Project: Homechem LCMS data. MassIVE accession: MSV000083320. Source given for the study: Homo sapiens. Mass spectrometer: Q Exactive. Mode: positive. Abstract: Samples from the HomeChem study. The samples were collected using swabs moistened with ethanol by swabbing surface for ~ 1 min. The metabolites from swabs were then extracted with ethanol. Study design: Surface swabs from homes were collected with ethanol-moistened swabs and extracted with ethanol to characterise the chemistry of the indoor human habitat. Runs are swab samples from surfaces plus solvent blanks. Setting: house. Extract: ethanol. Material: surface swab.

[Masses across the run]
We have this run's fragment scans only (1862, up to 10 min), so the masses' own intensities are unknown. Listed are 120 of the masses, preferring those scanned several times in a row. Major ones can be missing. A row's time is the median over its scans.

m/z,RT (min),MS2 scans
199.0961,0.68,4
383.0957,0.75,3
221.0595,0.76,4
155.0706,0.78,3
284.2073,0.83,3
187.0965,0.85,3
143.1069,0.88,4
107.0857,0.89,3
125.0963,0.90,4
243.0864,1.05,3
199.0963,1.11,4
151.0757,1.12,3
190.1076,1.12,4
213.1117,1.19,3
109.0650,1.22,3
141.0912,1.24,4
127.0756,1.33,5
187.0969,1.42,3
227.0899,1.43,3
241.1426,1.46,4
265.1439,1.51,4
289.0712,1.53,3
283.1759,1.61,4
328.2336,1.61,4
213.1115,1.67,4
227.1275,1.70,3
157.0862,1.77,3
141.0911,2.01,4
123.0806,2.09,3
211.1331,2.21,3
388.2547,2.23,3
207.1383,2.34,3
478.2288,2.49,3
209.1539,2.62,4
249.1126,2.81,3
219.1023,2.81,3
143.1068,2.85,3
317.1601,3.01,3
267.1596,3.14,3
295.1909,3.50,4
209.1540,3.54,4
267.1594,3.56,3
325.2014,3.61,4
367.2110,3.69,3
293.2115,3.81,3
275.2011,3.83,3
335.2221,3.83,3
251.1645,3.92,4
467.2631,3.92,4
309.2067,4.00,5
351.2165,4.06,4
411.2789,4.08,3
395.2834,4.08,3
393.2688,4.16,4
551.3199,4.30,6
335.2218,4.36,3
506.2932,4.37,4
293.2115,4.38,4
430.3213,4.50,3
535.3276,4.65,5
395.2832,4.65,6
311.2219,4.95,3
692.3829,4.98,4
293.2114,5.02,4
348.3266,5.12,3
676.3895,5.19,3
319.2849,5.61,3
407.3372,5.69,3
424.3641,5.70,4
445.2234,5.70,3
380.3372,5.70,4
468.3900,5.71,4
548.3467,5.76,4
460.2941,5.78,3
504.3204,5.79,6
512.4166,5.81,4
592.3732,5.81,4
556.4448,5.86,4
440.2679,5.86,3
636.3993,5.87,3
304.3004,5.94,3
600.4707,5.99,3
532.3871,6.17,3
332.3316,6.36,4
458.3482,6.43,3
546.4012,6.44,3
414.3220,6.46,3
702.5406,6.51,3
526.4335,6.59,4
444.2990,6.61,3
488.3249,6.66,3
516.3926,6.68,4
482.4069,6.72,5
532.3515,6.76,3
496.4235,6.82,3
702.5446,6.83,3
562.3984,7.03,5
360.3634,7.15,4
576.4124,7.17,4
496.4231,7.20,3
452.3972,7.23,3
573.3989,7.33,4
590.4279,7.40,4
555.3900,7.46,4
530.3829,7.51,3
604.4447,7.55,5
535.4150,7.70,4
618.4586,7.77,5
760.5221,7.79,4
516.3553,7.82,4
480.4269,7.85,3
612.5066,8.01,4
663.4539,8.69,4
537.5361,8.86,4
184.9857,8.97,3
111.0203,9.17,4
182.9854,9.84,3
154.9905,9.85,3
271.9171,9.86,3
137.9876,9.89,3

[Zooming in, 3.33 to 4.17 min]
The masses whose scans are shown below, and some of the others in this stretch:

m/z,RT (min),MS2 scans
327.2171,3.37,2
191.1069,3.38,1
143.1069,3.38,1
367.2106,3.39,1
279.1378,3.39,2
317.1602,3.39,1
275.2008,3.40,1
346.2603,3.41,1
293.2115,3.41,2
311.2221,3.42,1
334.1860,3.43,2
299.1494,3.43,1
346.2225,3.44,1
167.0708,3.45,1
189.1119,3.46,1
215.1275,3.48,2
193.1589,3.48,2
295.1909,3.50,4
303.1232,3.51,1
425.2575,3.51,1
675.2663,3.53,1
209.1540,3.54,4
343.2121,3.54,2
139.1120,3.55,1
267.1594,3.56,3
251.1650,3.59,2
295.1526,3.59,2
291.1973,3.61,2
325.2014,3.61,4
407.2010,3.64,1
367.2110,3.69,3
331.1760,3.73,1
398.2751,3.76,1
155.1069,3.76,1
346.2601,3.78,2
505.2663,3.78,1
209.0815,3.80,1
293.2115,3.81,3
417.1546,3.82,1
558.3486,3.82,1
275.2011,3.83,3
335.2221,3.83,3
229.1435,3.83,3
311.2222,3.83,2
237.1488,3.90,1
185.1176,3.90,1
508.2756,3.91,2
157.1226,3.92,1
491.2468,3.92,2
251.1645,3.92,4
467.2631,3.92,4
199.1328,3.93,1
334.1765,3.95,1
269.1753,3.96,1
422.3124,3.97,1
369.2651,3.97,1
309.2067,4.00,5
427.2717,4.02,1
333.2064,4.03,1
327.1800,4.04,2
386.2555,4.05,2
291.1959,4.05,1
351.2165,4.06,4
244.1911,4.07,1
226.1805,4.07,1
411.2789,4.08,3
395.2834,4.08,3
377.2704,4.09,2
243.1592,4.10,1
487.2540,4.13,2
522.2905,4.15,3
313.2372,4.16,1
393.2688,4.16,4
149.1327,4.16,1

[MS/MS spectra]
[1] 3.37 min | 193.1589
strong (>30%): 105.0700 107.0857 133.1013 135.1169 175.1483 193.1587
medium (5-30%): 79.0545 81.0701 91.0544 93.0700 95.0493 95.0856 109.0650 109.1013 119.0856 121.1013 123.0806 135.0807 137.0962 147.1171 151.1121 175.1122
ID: Ion formula C13H21O+; adduct and structure open. Estimated probability 1.00.
Peaks: m/z 193.1587 precursor; m/z 175.1483 C13H19+ (H2O lost); m/z 151.1121 C10H15O+ (C3H6 lost); m/z 147.1171 C11H15+ (C2H6O lost); m/z 137.0962 C9H13O+ (C4H8 lost); m/z 135.1169 C10H15+ (C3H6O lost); m/z 135.0807 C9H11O+ (C4H10 lost); m/z 133.1013 C10H13+ (C3H8O lost); m/z 123.0806 C8H11O+ (C5H10 lost); m/z 121.1013 C9H13+ (C4H8O lost); m/z 119.0856 C9H11+ (C4H10O lost); m/z 109.1013 C8H13+ (C5H8O lost); m/z 109.0650 C7H9O+ (C6H12 lost); m/z 107.0857 C8H11+ (C5H10O lost); m/z 105.0700 C8H9+ (C5H12O lost); m/z 95.0856 C7H11+ (C6H10O lost); m/z 95.0493 C6H7O+ (C7H14 lost); m/z 93.0700 C7H9+; m/z 91.0544 C7H7+; m/z 81.0701 C6H9+; m/z 79.0545 C6H7+

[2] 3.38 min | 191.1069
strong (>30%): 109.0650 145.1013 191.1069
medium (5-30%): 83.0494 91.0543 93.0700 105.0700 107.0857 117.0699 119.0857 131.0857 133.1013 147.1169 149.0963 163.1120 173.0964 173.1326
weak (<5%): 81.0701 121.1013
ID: Ion formula C12H15O2+; adduct and structure open. Estimated probability 1.00.
Peaks: m/z 191.1069 precursor; m/z 173.0964 C12H13O+ (H2O lost); m/z 163.1120 C11H15O+ (CO lost); m/z 149.0963 C10H13O+ (C2H2O lost); m/z 147.1169 C11H15+ (CO2 lost); m/z 145.1013 C11H13+ (CH2O2 lost); m/z 133.1013 C10H13+ (C2H2O2 lost); m/z 131.0857 C10H11+ (C2H4O2 lost); m/z 121.1013 C9H13+ (C3H2O2 lost); m/z 119.0857 C9H11+ (C3H4O2 lost); m/z 117.0699 C9H9+ (C3H6O2 lost); m/z 109.0650 C7H9O+ (C5H6O lost); m/z 107.0857 C8H11+ (C4H4O2 lost); m/z 105.0700 C8H9+ (C4H6O2 lost); m/z 93.0700 C7H9+ (C5H6O2 lost); m/z 91.0543 C7H7+; m/z 83.0494 C5H7O+; m/z 81.0701 C6H9+

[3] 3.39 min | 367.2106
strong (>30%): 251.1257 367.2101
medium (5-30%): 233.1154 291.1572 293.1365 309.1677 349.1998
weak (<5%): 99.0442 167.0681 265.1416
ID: Ion C18H32NaO6+, likely [M+Na]+ of C18H32O6; structure open. Estimated probability 0.87.
Peaks: m/z 367.2101 precursor; m/z 349.1998 C18H30NaO5+ (H2O lost); m/z 309.1677 C15H26NaO5+ (C3H6O lost); m/z 293.1365 C14H22NaO5+ (C4H10O lost); m/z 291.1572 C15H24NaO4+ (C3H8O2 lost); m/z 265.1416 C13H22NaO4+; m/z 251.1257 C12H20NaO4+; m/z 233.1154 C12H18NaO3+; m/z 167.0681 C7H12NaO3+; m/z 99.0442 C5H7O2+

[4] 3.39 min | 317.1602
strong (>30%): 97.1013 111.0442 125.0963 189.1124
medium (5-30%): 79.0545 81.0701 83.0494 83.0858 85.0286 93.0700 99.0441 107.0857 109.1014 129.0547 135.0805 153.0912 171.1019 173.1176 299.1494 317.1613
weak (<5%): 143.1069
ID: Ion formula C15H25O7+; adduct and structure open. Estimated probability 0.99.
Peaks: m/z 317.1613 precursor; m/z 299.1494 C15H23O6+ (H2O lost); m/z 189.1124 C9H17O4+; m/z 173.1176 C9H17O3+; m/z 171.1019 C9H15O3+; m/z 153.0912 C9H13O2+; m/z 143.1069 C8H15O2+; m/z 135.0805 C9H11O+; m/z 129.0547 C6H9O3+; m/z 125.0963 C8H13O+; m/z 111.0442 C6H7O2+; m/z 109.1014 C8H13+; m/z 107.0857 C8H11+; m/z 99.0441 C5H7O2+; m/z 97.1013 C7H13+; m/z 93.0700 C7H9+; m/z 85.0286 C4H5O2+; m/z 83.0858 C6H11+; m/z 83.0494 C5H7O+; m/z 81.0701 C6H9+; m/z 79.0545 C6H7+

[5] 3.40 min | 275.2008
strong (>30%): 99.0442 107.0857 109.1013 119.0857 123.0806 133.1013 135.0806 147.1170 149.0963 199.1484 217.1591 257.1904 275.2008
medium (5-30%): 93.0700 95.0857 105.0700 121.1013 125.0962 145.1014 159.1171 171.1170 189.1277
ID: Ion formula C18H27O2+; adduct and structure open. Estimated probability 1.00.
Peaks: m/z 275.2008 precursor; m/z 257.1904 C18H25O+ (H2O lost); m/z 217.1591 C15H21O+ (C3H6O lost); m/z 199.1484 C15H19+ (C3H8O2 lost); m/z 189.1277 C13H17O+ (C5H10O lost); m/z 171.1170 C13H15+; m/z 159.1171 C12H15+; m/z 149.0963 C10H13O+; m/z 147.1170 C11H15+; m/z 145.1014 C11H13+; m/z 135.0806 C9H11O+; m/z 133.1013 C10H13+; m/z 125.0962 C8H13O+; m/z 123.0806 C8H11O+; m/z 121.1013 C9H13+; m/z 119.0857 C9H11+; m/z 109.1013 C8H13+; m/z 107.0857 C8H11+; m/z 105.0700 C8H9+; m/z 99.0442 C5H7O2+; m/z 95.0857 C7H11+; m/z 93.0700 C7H9+

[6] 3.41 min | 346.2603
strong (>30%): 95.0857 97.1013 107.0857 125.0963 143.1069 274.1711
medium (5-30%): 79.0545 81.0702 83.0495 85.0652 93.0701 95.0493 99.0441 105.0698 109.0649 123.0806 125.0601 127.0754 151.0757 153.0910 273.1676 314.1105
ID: Ion formula probably C18H36NO5+. A better scan would help confirm this. Estimated probability 0.70.
Peaks: m/z 153.0910 C9H13O2+; m/z 151.0757 C9H11O2+; m/z 143.1069 C8H15O2+; m/z 127.0754 C7H11O2+; m/z 125.0963 C8H13O+; m/z 125.0601 C7H9O2+; m/z 123.0806 C8H11O+; m/z 109.0649 C7H9O+; m/z 107.0857 C8H11+; m/z 105.0698 C8H9+; m/z 99.0441 C5H7O2+; m/z 97.1013 C7H13+; m/z 95.0857 C7H11+; m/z 95.0493 C6H7O+; m/z 93.0701 C7H9+; m/z 85.0652 C5H9O+; m/z 83.0495 C5H7O+; m/z 81.0702 C6H9+; m/z 79.0545 C6H7+

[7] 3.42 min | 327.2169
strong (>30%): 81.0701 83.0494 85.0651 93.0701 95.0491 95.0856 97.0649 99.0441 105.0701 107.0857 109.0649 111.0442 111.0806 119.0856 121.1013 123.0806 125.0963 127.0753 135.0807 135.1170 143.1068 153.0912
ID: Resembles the [M+H-H2O]+ spectrum of FA 18:3;O2 (m/z 293.2111); the precursor differs by +H2O2. Ion formula C18H31O5+. The scaffold is a hypothesis.
Peaks: m/z 153.0912 C9H13O2+; m/z 143.1068 C8H15O2+; m/z 135.1170 C10H15+; m/z 135.0807 C9H11O+; m/z 127.0753 C7H11O2+; m/z 125.0963 C8H13O+; m/z 123.0806 C8H11O+; m/z 121.1013 C9H13+; m/z 119.0856 C9H11+; m/z 111.0806 C7H11O+; m/z 109.0649 C7H9O+; m/z 107.0857 C8H11+; m/z 105.0701 C8H9+; m/z 97.0649 C6H9O+; m/z 95.0856 C7H11+; m/z 95.0491 C6H7O+; m/z 93.0701 C7H9+; m/z 85.0651 C5H9O+; m/z 83.0494 C5H7O+; m/z 81.0701 C6H9+

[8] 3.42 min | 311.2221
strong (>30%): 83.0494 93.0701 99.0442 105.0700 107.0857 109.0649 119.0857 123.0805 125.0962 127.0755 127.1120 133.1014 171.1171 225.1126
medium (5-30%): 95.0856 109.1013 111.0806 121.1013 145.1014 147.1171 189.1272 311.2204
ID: Ion formula C18H31O4+; adduct and structure open. Estimated probability 0.96.
Peaks: m/z 311.2204 precursor; m/z 225.1126 C12H17O4+ (C6H14 lost); m/z 171.1171 C13H15+; m/z 147.1171 C11H15+; m/z 145.1014 C11H13+; m/z 133.1014 C10H13+; m/z 127.1120 C8H15O+; m/z 127.0755 C7H11O2+; m/z 125.0962 C8H13O+; m/z 123.0805 C8H11O+; m/z 121.1013 C9H13+; m/z 119.0857 C9H11+; m/z 111.0806 C7H11O+; m/z 109.1013 C8H13+; m/z 109.0649 C7H9O+; m/z 107.0857 C8H11+; m/z 105.0700 C8H9+; m/z 99.0442 C5H7O2+; m/z 95.0856 C7H11+; m/z 93.0701 C7H9+; m/z 83.0494 C5H7O+

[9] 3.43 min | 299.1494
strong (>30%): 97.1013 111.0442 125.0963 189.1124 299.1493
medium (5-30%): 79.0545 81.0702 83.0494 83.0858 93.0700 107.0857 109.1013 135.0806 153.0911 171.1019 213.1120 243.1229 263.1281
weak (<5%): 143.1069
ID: Ion formula C15H23O6+; adduct and structure open. Estimated probability 0.96.
Peaks: m/z 299.1493 precursor; m/z 263.1281 C15H19O4+ (2 H2O lost); m/z 243.1229 C12H19O5+ (C3H4O lost); m/z 213.1120 C11H17O4+ (C4H6O2 lost); m/z 189.1124 C9H17O4+; m/z 171.1019 C9H15O3+; m/z 153.0911 C9H13O2+; m/z 143.1069 C8H15O2+; m/z 135.0806 C9H11O+; m/z 125.0963 C8H13O+; m/z 111.0442 C6H7O2+; m/z 109.1013 C8H13+; m/z 107.0857 C8H11+; m/z 97.1013 C7H13+; m/z 93.0700 C7H9+; m/z 83.0858 C6H11+; m/z 83.0494 C5H7O+; m/z 81.0702 C6H9+; m/z 79.0545 C6H7+

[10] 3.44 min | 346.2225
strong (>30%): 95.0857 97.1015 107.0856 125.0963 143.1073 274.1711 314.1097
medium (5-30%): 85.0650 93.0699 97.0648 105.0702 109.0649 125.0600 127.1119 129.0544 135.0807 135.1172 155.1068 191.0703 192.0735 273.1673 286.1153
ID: Ion C17H32NO6+, likely [M+NH4]+ of C17H28O6; structure open. Estimated probability 0.86.
Peaks: m/z 155.1068 C9H15O2+; m/z 143.1073 C8H15O2+; m/z 135.1172 C10H15+; m/z 135.0807 C9H11O+; m/z 129.0544 C6H9O3+; m/z 127.1119 C8H15O+; m/z 125.0963 C8H13O+; m/z 125.0600 C7H9O2+; m/z 109.0649 C7H9O+; m/z 107.0856 C8H11+; m/z 105.0702 C8H9+; m/z 97.1015 C7H13+; m/z 97.0648 C6H9O+; m/z 95.0857 C7H11+; m/z 93.0699 C7H9+; m/z 85.0650 C5H9O+

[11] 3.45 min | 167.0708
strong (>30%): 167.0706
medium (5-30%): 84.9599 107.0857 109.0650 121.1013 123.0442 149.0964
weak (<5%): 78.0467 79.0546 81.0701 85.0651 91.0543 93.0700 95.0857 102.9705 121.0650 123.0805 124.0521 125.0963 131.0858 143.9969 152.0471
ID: Ion C9H11O3+, likely [M+H]+ of C9H10O3; structure open. Estimated probability 0.85.
Peaks: m/z 167.0706 precursor; m/z 152.0471 C8H8O3+•; m/z 124.0521 C7H8O2+•; m/z 123.0805 C8H11O+ (CO2 lost); m/z 123.0442 C7H7O2+ (C2H4O lost); m/z 121.0650 C8H9O+ (CH2O2 lost); m/z 109.0650 C7H9O+ (C2H2O2 lost); m/z 95.0857 C7H11+ (C2O3 lost); m/z 93.0700 C7H9+ (C2H2O3 lost); m/z 91.0543 C7H7+ (C2H4O3 lost); m/z 85.0651 C5H9O+ (C4H2O2 lost); m/z 81.0701 C6H9+ (C3H2O3 lost); m/z 79.0546 C6H7+ (C3H4O3 lost); m/z 78.0467 C6H6+•

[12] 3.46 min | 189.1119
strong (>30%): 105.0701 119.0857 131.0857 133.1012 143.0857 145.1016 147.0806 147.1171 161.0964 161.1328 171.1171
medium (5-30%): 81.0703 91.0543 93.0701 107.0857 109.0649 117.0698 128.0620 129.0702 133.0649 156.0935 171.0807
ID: Ion C9H17O4+, likely [M+H]+ of C9H16O4; structure open.

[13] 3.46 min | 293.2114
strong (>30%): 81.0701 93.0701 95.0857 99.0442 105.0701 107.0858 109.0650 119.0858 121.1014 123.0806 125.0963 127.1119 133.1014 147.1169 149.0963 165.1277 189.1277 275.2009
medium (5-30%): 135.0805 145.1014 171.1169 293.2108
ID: A weak lead: FA 18:4;O, C18H28O3, [M+H]+. Estimated probability 0.59.
Peaks: m/z 293.2108 precursor; m/z 275.2009 C18H27O2+ (H2O lost); m/z 189.1277 C13H17O+; m/z 165.1277 C11H17O+; m/z 149.0963 C10H13O+; m/z 147.1169 C11H15+; m/z 145.1014 C11H13+; m/z 135.0805 C9H11O+; m/z 133.1014 C10H13+; m/z 127.1119 C8H15O+; m/z 125.0963 C8H13O+; m/z 123.0806 C8H11O+; m/z 121.1014 C9H13+; m/z 119.0858 C9H11+; m/z 109.0650 C7H9O+; m/z 107.0858 C8H11+; m/z 105.0701 C8H9+; m/z 99.0442 C5H7O2+; m/z 95.0857 C7H11+; m/z 93.0701 C7H9+; m/z 81.0701 C6H9+

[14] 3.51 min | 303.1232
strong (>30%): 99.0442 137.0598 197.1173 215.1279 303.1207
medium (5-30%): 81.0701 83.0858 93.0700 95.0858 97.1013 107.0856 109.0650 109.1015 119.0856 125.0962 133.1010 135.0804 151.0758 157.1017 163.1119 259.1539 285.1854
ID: Ion formula C17H19O5+; adduct and structure open. A better scan would help confirm this. Estimated probability 0.97.
Peaks: m/z 303.1207 precursor; m/z 163.1119 C11H15O+; m/z 157.1017 C12H13+; m/z 151.0758 C9H11O2+; m/z 137.0598 C8H9O2+; m/z 135.0804 C9H11O+; m/z 133.1010 C10H13+; m/z 125.0962 C8H13O+; m/z 119.0856 C9H11+; m/z 109.1015 C8H13+; m/z 109.0650 C7H9O+; m/z 107.0856 C8H11+; m/z 99.0442 C5H7O2+; m/z 97.1013 C7H13+; m/z 95.0858 C7H11+; m/z 93.0700 C7H9+; m/z 83.0858 C6H11+; m/z 81.0701 C6H9+

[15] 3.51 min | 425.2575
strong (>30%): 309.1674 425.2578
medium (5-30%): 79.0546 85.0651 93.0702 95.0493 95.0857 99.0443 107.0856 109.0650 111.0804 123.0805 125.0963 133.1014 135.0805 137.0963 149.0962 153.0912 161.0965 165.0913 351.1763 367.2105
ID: Small ions: 149.0962 C10H13O+, 137.0963 C9H13O+, 135.0805 C9H11O+, 133.1014 C10H13+, 125.0963 C8H13O+, 123.0805 C8H11O+, 111.0804 C7H11O+, 109.0650 C7H9O+, 107.0856 C8H11+, 99.0443 C5H7O2+, 95.0857 C7H11+, 95.0493 C6H7O+, 93.0702 C7H9+, 85.0651 C5H9O+, 79.0546 C6H7+.

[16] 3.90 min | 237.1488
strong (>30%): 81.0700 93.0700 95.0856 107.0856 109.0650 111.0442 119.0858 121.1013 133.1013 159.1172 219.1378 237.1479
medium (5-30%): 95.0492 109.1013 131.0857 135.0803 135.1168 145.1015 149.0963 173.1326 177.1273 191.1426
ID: Ion C14H21O3+, likely [M+H]+ of C14H20O3; structure open. Estimated probability 0.86.
Peaks: m/z 237.1479 precursor; m/z 219.1378 C14H19O2+ (H2O lost); m/z 191.1426 C13H19O+ (CH2O2 lost); m/z 177.1273 C12H17O+ (C2H4O2 lost); m/z 173.1326 C13H17+ (CH2O2 + H2O lost); m/z 159.1172 C12H15+ (C2H6O3 lost); m/z 149.0963 C10H13O+ (C4H8O2 lost); m/z 145.1015 C11H13+ (C3H8O3 lost); m/z 135.1168 C10H15+; m/z 135.0803 C9H11O+; m/z 133.1013 C10H13+; m/z 131.0857 C10H11+; m/z 121.1013 C9H13+; m/z 119.0858 C9H11+; m/z 111.0442 C6H7O2+; m/z 109.1013 C8H13+; m/z 109.0650 C7H9O+; m/z 107.0856 C8H11+; m/z 95.0856 C7H11+; m/z 95.0492 C6H7O+; m/z 93.0700 C7H9+; m/z 81.0700 C6H9+

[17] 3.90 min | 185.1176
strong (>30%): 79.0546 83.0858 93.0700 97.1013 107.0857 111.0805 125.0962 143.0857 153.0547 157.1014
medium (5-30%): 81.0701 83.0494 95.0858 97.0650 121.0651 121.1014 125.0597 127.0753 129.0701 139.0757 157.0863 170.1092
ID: Ion C10H17O3+, likely [M+H]+ of C10H16O3; structure open. Estimated probability 0.77.
Peaks: m/z 157.0863 C8H13O3+ (C2H4 lost); m/z 139.0757 C8H11O2+ (C2H6O lost); m/z 127.0753 C7H11O2+ (C3H6O lost); m/z 125.0962 C8H13O+ (C2H4O2 lost); m/z 125.0597 C7H9O2+ (C3H8O lost); m/z 121.1014 C9H13+ (CH2O2 + H2O lost); m/z 121.0651 C8H9O+; m/z 111.0805 C7H11O+ (C3H6O2 lost); m/z 107.0857 C8H11+ (C2H6O3 lost); m/z 97.1013 C7H13+ (C3H4O3 lost); m/z 97.0650 C6H9O+ (C4H8O2 lost); m/z 95.0858 C7H11+ (C3H6O3 lost); m/z 93.0700 C7H9+ (C3H8O3 lost); m/z 83.0858 C6H11+; m/z 83.0494 C5H7O+; m/z 81.0701 C6H9+; m/z 79.0546 C6H7+

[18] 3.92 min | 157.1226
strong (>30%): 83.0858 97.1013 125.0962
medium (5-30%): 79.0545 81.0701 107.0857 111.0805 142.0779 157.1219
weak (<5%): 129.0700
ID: Ion formula C9H17O2+; adduct and structure open. Estimated probability 1.00.
Peaks: m/z 157.1219 precursor; m/z 125.0962 C8H13O+ (CH4O lost); m/z 111.0805 C7H11O+ (C2H6O lost); m/z 107.0857 C8H11+; m/z 97.1013 C7H13+ (C2H4O2 lost); m/z 83.0858 C6H11+ (C3H6O2 lost); m/z 81.0701 C6H9+ (C3H8O2 lost); m/z 79.0545 C6H7+

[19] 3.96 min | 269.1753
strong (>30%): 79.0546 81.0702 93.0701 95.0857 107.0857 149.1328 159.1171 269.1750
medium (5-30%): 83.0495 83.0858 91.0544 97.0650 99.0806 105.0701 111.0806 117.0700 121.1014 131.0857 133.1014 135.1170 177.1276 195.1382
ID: Ion formula C15H25O4+; adduct and structure open. Estimated probability 1.00.
Peaks: m/z 269.1750 precursor; m/z 195.1382 C12H19O2+ (C3H6O2 lost); m/z 177.1276 C12H17O+ (C3H8O3 lost); m/z 159.1171 C12H15+; m/z 149.1328 C11H17+; m/z 135.1170 C10H15+; m/z 133.1014 C10H13+; m/z 131.0857 C10H11+; m/z 121.1014 C9H13+; m/z 117.0700 C9H9+; m/z 111.0806 C7H11O+; m/z 107.0857 C8H11+; m/z 105.0701 C8H9+; m/z 99.0806 C6H11O+; m/z 97.0650 C6H9O+; m/z 95.0857 C7H11+; m/z 93.0701 C7H9+; m/z 91.0544 C7H7+; m/z 83.0858 C6H11+; m/z 83.0495 C5H7O+; m/z 81.0702 C6H9+; m/z 79.0546 C6H7+

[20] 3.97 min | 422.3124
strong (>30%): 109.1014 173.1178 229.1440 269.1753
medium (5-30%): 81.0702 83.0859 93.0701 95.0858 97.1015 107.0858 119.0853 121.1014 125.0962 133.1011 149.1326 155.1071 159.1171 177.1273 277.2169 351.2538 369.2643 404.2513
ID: Probably MG 18:1;O3, C21H40O7, as [M+NH4]+. Estimated probability 0.70.
Peaks: m/z 369.2643 C21H37O5+ (2 H2O + NH3 lost); m/z 351.2538 C21H35O4+; m/z 277.2169 C18H29O2+; m/z 229.1440 C12H21O4+; m/z 177.1273 C12H17O+; m/z 173.1178 C9H17O3+; m/z 159.1171 C12H15+; m/z 155.1071 C9H15O2+; m/z 149.1326 C11H17+; m/z 133.1011 C10H13+; m/z 125.0962 C8H13O+; m/z 121.1014 C9H13+; m/z 119.0853 C9H11+; m/z 109.1014 C8H13+; m/z 107.0858 C8H11+; m/z 97.1015 C7H13+; m/z 95.0858 C7H11+; m/z 93.0701 C7H9+; m/z 83.0859 C6H11+; m/z 81.0702 C6H9+

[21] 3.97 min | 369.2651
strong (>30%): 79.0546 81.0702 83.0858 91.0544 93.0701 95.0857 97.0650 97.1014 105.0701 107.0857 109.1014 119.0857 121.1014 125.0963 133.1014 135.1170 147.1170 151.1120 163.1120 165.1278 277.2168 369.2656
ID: Elutes with scan 20, and together they fit one molecule, C21H40O7, as [M+NH4]+ there and [M+H-2H2O]+ here. That would make the ion C21H37O5+.
Peaks: m/z 369.2656 precursor; m/z 277.2168 C18H29O2+ (C3H8O3 lost); m/z 165.1278 C11H17O+; m/z 163.1120 C11H15O+; m/z 151.1120 C10H15O+; m/z 147.1170 C11H15+; m/z 135.1170 C10H15+; m/z 133.1014 C10H13+; m/z 125.0963 C8H13O+; m/z 121.1014 C9H13+; m/z 119.0857 C9H11+; m/z 109.1014 C8H13+; m/z 107.0857 C8H11+; m/z 105.0701 C8H9+; m/z 97.1014 C7H13+; m/z 97.0650 C6H9O+; m/z 95.0857 C7H11+; m/z 93.0701 C7H9+; m/z 91.0544 C7H7+; m/z 83.0858 C6H11+; m/z 81.0702 C6H9+; m/z 79.0546 C6H7+

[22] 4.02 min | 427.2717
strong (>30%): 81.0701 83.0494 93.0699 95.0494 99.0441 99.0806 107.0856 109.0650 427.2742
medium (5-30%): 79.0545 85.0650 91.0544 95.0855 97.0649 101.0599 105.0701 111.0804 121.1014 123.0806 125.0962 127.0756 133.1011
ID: C23H39O7+ fits the precursor's mass; [M+H]+ of C23H38O7. Structure not assigned.
Peaks: m/z 427.2742 precursor; m/z 133.1011 C10H13+; m/z 127.0756 C7H11O2+; m/z 125.0962 C8H13O+; m/z 123.0806 C8H11O+; m/z 121.1014 C9H13+; m/z 111.0804 C7H11O+; m/z 109.0650 C7H9O+; m/z 107.0856 C8H11+; m/z 105.0701 C8H9+; m/z 101.0599 C5H9O2+; m/z 99.0806 C6H11O+; m/z 99.0441 C5H7O2+; m/z 97.0649 C6H9O+; m/z 95.0855 C7H11+; m/z 95.0494 C6H7O+; m/z 93.0699 C7H9+; m/z 91.0544 C7H7+; m/z 85.0650 C5H9O+; m/z 83.0494 C5H7O+; m/z 81.0701 C6H9+; m/z 79.0545 C6H7+

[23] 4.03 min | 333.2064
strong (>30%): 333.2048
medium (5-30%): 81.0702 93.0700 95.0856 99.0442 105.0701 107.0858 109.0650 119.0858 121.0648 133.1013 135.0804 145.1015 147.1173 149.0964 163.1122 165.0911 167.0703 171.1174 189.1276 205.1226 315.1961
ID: Ion formula C20H29O4+; adduct and structure open. Estimated probability 1.00.
Peaks: m/z 333.2048 precursor; m/z 315.1961 C20H27O3+ (H2O lost); m/z 205.1226 C13H17O2+; m/z 189.1276 C13H17O+; m/z 171.1174 C13H15+; m/z 167.0703 C9H11O3+; m/z 165.0911 C10H13O2+; m/z 163.1122 C11H15O+; m/z 149.0964 C10H13O+; m/z 147.1173 C11H15+; m/z 145.1015 C11H13+; m/z 135.0804 C9H11O+; m/z 133.1013 C10H13+; m/z 121.0648 C8H9O+; m/z 119.0858 C9H11+; m/z 109.0650 C7H9O+; m/z 107.0858 C8H11+; m/z 105.0701 C8H9+; m/z 99.0442 C5H7O2+; m/z 95.0856 C7H11+; m/z 93.0700 C7H9+; m/z 81.0702 C6H9+

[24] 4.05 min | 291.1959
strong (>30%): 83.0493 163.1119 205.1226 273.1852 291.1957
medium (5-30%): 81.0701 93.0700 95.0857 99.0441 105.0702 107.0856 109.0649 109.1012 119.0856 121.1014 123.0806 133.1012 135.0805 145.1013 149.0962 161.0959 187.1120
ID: Ion formula C18H27O3+; adduct and structure open. Estimated probability 1.00.
Peaks: m/z 291.1957 precursor; m/z 273.1852 C18H25O2+ (H2O lost); m/z 205.1226 C13H17O2+ (C5H10O lost); m/z 187.1120 C13H15O+; m/z 163.1119 C11H15O+; m/z 161.0959 C11H13O+; m/z 149.0962 C10H13O+; m/z 145.1013 C11H13+; m/z 135.0805 C9H11O+; m/z 133.1012 C10H13+; m/z 123.0806 C8H11O+; m/z 121.1014 C9H13+; m/z 119.0856 C9H11+; m/z 109.1012 C8H13+; m/z 109.0649 C7H9O+; m/z 107.0856 C8H11+; m/z 105.0702 C8H9+; m/z 99.0441 C5H7O2+; m/z 95.0857 C7H11+; m/z 93.0700 C7H9+; m/z 83.0493 C5H7O+; m/z 81.0701 C6H9+

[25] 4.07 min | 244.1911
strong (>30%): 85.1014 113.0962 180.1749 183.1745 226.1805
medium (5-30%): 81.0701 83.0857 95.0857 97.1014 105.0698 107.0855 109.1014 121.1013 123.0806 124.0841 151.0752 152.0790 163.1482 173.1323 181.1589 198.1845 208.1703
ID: Ion C13H26NO3+, likely [M+H]+ of C13H25NO3; structure open. Estimated probability 0.92.
Peaks: m/z 226.1805 C13H24NO2+ (H2O lost); m/z 208.1703 C13H22NO+ (2 H2O lost); m/z 183.1745 C12H23O+ (CH3NO2 lost); m/z 181.1589 C12H21O+ (CH5NO2 lost); m/z 180.1749 C12H22N+ (CH2O2 + H2O lost); m/z 173.1323 C13H17+; m/z 163.1482 C12H19+; m/z 123.0806 C8H11O+; m/z 121.1013 C9H13+; m/z 113.0962 C7H13O+; m/z 109.1014 C8H13+; m/z 107.0855 C8H11+; m/z 105.0698 C8H9+; m/z 97.1014 C7H13+; m/z 95.0857 C7H11+; m/z 85.1014 C6H13+; m/z 83.0857 C6H11+; m/z 81.0701 C6H9+

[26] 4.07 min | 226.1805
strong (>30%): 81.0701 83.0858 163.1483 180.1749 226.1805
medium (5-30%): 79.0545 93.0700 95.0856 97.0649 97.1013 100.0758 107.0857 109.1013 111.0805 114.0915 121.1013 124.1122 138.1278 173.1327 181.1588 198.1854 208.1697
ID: Elutes with scan 25, and the two masses fit one molecule, C13H25NO3, as [M+H]+ there and [M+H-H2O]+ here. So this ion is probably C13H24NO2+.
Peaks: m/z 226.1805 precursor; m/z 208.1697 C13H22NO+ (H2O lost); m/z 181.1588 C12H21O+ (CH3NO lost); m/z 180.1749 C12H22N+ (CH2O2 lost); m/z 173.1327 C13H17+ (2 H2O + NH3 lost); m/z 163.1483 C12H19+ (CH5NO2 lost); m/z 138.1278 C9H16N+ (C4H8O2 lost); m/z 124.1122 C8H14N+; m/z 121.1013 C9H13+; m/z 114.0915 C6H12NO+; m/z 111.0805 C7H11O+; m/z 109.1013 C8H13+; m/z 107.0857 C8H11+; m/z 100.0758 C5H10NO+; m/z 97.1013 C7H13+; m/z 97.0649 C6H9O+; m/z 95.0856 C7H11+; m/z 93.0700 C7H9+; m/z 83.0858 C6H11+; m/z 81.0701 C6H9+; m/z 79.0545 C6H7+

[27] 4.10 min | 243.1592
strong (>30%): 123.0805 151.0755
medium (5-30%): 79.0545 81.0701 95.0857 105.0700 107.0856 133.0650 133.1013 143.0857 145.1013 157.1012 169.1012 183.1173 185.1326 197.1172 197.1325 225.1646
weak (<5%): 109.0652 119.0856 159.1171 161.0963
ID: Ion C13H23O4+, likely [M+H]+ of C13H22O4; structure open. Estimated probability 0.93.
Peaks: m/z 197.1172 C11H17O3+ (C2H6O lost); m/z 161.0963 C11H13O+; m/z 159.1171 C12H15+; m/z 157.1012 C12H13+; m/z 145.1013 C11H13+; m/z 143.0857 C11H11+; m/z 133.1013 C10H13+; m/z 133.0650 C9H9O+; m/z 123.0805 C8H11O+; m/z 119.0856 C9H11+; m/z 109.0652 C7H9O+; m/z 107.0856 C8H11+; m/z 105.0700 C8H9+; m/z 95.0857 C7H11+; m/z 81.0701 C6H9+; m/z 79.0545 C6H7+

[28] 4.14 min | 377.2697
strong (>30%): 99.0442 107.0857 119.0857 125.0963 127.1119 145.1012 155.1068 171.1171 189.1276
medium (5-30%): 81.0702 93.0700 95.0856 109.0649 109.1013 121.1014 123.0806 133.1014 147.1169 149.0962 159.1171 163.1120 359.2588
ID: Ion formula probably C23H37O4+. Another ion of the same compound would help confirm this. Estimated probability 0.86.
Peaks: m/z 359.2588 C23H35O3+ (H2O lost); m/z 189.1276 C13H17O+; m/z 171.1171 C13H15+; m/z 163.1120 C11H15O+; m/z 159.1171 C12H15+; m/z 155.1068 C9H15O2+; m/z 149.0962 C10H13O+; m/z 147.1169 C11H15+; m/z 145.1012 C11H13+; m/z 133.1014 C10H13+; m/z 127.1119 C8H15O+; m/z 125.0963 C8H13O+; m/z 123.0806 C8H11O+; m/z 121.1014 C9H13+; m/z 119.0857 C9H11+; m/z 109.1013 C8H13+; m/z 109.0649 C7H9O+; m/z 107.0857 C8H11+; m/z 99.0442 C5H7O2+; m/z 95.0856 C7H11+; m/z 93.0700 C7H9+; m/z 81.0702 C6H9+

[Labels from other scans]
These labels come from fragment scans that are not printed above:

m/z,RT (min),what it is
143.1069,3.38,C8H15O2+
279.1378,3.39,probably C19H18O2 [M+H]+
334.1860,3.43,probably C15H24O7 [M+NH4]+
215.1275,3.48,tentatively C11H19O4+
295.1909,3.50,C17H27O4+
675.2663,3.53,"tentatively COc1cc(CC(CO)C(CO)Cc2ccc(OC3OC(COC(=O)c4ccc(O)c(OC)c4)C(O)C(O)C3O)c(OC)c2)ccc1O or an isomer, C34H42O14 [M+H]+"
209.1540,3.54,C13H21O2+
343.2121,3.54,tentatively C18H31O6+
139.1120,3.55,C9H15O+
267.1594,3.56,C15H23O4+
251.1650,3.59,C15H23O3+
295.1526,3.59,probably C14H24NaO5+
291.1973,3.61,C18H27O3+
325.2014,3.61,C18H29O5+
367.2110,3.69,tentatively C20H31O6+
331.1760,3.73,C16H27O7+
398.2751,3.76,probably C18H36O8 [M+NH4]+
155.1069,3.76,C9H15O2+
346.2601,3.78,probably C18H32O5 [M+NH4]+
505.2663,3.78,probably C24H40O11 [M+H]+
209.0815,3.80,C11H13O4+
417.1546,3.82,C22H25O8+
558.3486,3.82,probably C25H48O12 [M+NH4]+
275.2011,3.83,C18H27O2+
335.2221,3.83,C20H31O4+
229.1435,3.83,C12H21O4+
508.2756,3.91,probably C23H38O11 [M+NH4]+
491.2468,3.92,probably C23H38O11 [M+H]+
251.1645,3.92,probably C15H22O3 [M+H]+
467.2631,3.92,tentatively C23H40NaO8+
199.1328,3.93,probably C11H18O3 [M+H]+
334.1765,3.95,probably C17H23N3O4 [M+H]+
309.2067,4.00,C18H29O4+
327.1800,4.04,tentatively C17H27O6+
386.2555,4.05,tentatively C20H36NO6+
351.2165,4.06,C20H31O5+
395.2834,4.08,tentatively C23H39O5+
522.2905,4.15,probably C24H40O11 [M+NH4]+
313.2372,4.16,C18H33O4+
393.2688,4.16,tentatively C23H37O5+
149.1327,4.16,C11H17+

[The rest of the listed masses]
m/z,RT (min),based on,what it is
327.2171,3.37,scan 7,C18H31O5+
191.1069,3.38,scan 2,C12H15O2+
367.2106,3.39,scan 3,probably C18H32O6 [M+Na]+
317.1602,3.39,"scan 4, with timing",probably [M+H]+ of the molecule that gives 334.1860 (C15H24O7)
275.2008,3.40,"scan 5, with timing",probably [M+H-H2O]+ of the molecule that gives 293.2115 (tentatively FA 18:4;O)
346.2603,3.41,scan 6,tentatively C18H36NO5+
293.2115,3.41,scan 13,"tentatively FA 18:4;O, C18H28O3 [M+H]+"
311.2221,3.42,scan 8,C18H31O4+
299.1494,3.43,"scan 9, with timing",probably [M+H-H2O]+ of the molecule that gives 334.1860 (C15H24O7)
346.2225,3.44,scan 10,probably C17H28O6 [M+NH4]+
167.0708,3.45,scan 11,probably C9H10O3 [M+H]+
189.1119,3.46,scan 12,probably C9H16O4 [M+H]+
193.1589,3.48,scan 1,C13H21O+
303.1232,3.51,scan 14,probably C17H19O5+
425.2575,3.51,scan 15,no label
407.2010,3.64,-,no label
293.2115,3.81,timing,probably [M+H-2H2O]+ of the molecule that gives 346.2601 (C18H32O5)
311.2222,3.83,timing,probably [M+H-H2O]+ of the molecule that gives 346.2601 (C18H32O5)
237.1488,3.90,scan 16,probably C14H20O3 [M+H]+
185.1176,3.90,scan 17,probably C10H16O3 [M+H]+
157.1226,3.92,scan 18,C9H17O2+
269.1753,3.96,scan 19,C15H25O4+
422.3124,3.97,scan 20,"likely MG 18:1;O3, C21H40O7 [M+NH4]+"
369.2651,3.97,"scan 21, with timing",probably [M+H-2H2O]+ of the molecule that gives 422.3124 (likely MG 18:1;O3)
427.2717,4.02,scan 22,probably C23H38O7 [M+H]+
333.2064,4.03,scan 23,C20H29O4+
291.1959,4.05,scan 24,C18H27O3+
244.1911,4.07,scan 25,probably C13H25NO3 [M+H]+
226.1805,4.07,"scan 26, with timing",probably [M+H-H2O]+ of the molecule that gives 244.1911 (C13H25NO3)
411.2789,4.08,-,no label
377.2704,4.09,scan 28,tentatively C23H37O4+
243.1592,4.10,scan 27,probably C13H22O4 [M+H]+
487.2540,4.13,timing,probably [M+H-H2O]+ of the molecule that gives 522.2905 (C24H40O11)

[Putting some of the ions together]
- At 3.41 min, 2 masses probably come from one molecule, tentatively FA 18:4;O (C18H28O3): 293.2115 [M+H]+ and 275.2008 [M+H-H2O]+.
- At 3.43 min, 3 masses probably come from one molecule, C15H24O7: 334.1860 [M+NH4]+, 317.1602 [M+H]+ and 299.1494 [M+H-H2O]+.
- At 3.78 min, 3 masses probably come from one molecule, C18H32O5: 346.2601 [M+NH4]+, 311.2222 [M+H-H2O]+ and 293.2115 [M+H-2H2O]+.
- At 3.97 min, 2 masses probably come from one molecule, likely MG 18:1;O3 (C21H40O7): 422.3124 [M+NH4]+ and 369.2651 [M+H-2H2O]+.
- At 4.07 min, 2 masses probably come from one molecule, C13H25NO3: 244.1911 [M+H]+ and 226.1805 [M+H-H2O]+.
- At 4.15 min, 2 masses probably come from one molecule, C24H40O11: 522.2905 [M+NH4]+ and 487.2540 [M+H-H2O]+.